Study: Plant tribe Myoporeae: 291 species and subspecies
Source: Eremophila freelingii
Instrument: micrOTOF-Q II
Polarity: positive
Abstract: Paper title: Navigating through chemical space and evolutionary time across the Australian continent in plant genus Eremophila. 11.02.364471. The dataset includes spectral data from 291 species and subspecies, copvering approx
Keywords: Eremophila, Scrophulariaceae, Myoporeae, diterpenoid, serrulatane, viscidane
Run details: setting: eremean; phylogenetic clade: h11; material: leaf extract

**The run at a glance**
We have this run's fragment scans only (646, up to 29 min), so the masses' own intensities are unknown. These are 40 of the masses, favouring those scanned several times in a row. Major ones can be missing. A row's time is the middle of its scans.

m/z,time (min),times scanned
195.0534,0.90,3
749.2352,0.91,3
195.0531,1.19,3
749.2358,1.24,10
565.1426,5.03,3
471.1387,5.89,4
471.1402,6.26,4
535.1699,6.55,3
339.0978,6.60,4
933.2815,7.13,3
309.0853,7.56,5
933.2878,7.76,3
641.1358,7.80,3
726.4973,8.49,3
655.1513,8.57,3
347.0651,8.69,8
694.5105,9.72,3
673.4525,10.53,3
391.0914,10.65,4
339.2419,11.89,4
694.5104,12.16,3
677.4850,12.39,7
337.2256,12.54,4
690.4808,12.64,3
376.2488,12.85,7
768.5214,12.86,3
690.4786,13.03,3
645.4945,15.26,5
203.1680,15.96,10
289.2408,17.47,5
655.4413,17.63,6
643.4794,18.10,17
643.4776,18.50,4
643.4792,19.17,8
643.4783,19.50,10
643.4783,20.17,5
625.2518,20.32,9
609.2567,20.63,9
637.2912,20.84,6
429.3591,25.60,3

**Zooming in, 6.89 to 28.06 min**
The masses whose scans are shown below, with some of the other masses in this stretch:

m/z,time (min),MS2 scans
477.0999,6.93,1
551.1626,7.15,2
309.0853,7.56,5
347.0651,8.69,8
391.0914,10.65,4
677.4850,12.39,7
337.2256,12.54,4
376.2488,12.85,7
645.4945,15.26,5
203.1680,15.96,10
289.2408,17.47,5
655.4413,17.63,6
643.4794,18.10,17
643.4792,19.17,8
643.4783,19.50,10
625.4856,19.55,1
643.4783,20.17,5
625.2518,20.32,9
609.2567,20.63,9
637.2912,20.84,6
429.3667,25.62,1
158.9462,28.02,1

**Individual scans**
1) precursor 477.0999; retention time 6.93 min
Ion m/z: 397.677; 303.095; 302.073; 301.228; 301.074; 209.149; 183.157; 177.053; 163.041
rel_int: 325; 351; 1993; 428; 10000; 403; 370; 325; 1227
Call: Composition C22H21O12+; not identified further. A better scan would help confirm this.

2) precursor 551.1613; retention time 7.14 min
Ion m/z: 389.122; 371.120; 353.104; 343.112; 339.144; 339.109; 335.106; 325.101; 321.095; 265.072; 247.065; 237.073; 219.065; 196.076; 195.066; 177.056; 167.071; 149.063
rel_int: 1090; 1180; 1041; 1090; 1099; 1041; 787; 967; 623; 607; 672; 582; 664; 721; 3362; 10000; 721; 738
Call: Best ion formula, uncertain: C22H31O16+.
Assigned peaks:
m/z 167.071 C9H11O3+
m/z 177.056 C10H9O3+
m/z 195.066 C10H11O4+
m/z 219.065 C12H11O4+
m/z 237.073 C12H13O5+
m/z 247.065 C6H15O10+
m/z 265.072 C13H13O6+
m/z 321.095 C16H17O7+
m/z 339.109 C16H19O8+
m/z 339.144 C17H23O7+
m/z 371.120 C13H23O12+
m/z 389.122 C20H21O8+

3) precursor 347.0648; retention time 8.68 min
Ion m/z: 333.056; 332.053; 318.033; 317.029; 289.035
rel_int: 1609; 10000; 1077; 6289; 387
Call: Likely metal adduct ion. A better scan would help confirm this.

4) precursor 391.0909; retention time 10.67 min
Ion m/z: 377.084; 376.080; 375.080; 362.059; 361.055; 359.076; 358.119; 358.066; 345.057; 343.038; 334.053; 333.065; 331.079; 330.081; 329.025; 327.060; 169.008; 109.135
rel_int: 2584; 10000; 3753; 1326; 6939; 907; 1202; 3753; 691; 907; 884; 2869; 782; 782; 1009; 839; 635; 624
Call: Likely metal adduct ion.

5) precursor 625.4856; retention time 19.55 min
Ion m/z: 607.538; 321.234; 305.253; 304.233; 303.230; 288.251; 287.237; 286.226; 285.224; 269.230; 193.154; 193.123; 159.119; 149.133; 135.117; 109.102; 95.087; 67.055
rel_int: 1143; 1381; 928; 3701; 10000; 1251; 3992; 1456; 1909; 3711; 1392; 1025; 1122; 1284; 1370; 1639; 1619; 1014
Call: Best ion formula, uncertain: C40H65O5+.
Assigned peaks:
m/z 67.055 C5H7+
m/z 95.087 C7H11+
m/z 109.102 C8H13+
m/z 135.117 C10H15+
m/z 149.133 C11H17+
m/z 193.123 C12H17O2+
m/z 285.224 C20H29O+
m/z 287.237 C20H31O+
m/z 303.230 C20H31O2+

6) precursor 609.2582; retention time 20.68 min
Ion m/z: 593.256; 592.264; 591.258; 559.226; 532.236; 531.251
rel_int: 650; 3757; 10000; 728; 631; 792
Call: Best ion formula, uncertain: C32H42NaO10+. A better scan would help confirm this.
Assigned peaks:
m/z 591.258 C32H40NaO9+ (loss of H2O)

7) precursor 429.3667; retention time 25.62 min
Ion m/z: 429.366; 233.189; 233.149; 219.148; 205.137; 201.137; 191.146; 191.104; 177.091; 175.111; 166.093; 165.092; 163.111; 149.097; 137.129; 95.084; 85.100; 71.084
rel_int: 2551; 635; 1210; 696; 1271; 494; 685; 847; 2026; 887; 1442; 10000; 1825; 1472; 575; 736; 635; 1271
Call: Best ion formula, uncertain: C29H49O2+. A better scan would help confirm this.
Candidates for C29H48O2 [M+H]+, with the chance of each:
Cc1c(C)c2c(c(C)c1O)C=CC(C)(CCCC(C)CCCC(C)CCCC(C)C)O2 0.20
C=C(C)C(CCC(C)CCCC(C)C)CCC1(C)CCc2c(C)c(O)c(C)c(C)c2O1 0.03
not listed 0.77
Assigned peaks:
m/z 71.084 C5H11+
m/z 85.100 C6H13+
m/z 95.084 C7H11+
m/z 149.097 C10H13O+
m/z 163.111 C11H15O+
m/z 165.092 C10H13O2+
m/z 175.111 C12H15O+
m/z 177.091 C11H13O2+
m/z 233.189 C16H25O+

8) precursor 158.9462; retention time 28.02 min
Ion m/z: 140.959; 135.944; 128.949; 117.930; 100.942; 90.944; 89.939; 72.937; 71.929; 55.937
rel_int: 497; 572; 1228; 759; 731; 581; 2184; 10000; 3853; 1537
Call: Likely inorganic or metal-containing ion.

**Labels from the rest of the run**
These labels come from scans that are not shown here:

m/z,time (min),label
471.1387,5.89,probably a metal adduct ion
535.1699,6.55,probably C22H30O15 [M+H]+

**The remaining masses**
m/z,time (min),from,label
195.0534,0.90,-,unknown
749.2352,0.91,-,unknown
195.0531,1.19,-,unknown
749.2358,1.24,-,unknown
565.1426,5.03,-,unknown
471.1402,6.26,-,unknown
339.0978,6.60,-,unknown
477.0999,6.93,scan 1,probably C22H21O12+
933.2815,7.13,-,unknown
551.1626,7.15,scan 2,tentatively C22H31O16+
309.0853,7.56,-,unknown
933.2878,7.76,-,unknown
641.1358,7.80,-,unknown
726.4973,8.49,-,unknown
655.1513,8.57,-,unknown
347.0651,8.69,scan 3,probably a metal adduct ion
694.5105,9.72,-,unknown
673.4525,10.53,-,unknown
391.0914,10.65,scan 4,probably a metal adduct ion
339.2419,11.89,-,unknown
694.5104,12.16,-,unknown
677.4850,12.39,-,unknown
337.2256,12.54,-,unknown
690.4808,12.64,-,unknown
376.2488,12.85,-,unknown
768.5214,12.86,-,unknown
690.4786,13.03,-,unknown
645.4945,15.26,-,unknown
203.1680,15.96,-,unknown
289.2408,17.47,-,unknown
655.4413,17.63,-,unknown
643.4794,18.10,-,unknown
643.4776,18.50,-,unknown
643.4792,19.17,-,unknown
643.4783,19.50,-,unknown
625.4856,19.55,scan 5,tentatively C40H65O5+
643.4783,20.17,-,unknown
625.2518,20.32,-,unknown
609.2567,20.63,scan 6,tentatively C32H42NaO10+
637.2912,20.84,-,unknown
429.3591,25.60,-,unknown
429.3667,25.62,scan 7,tentatively C29H49O2+
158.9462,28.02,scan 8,probably an inorganic or metal-containing ion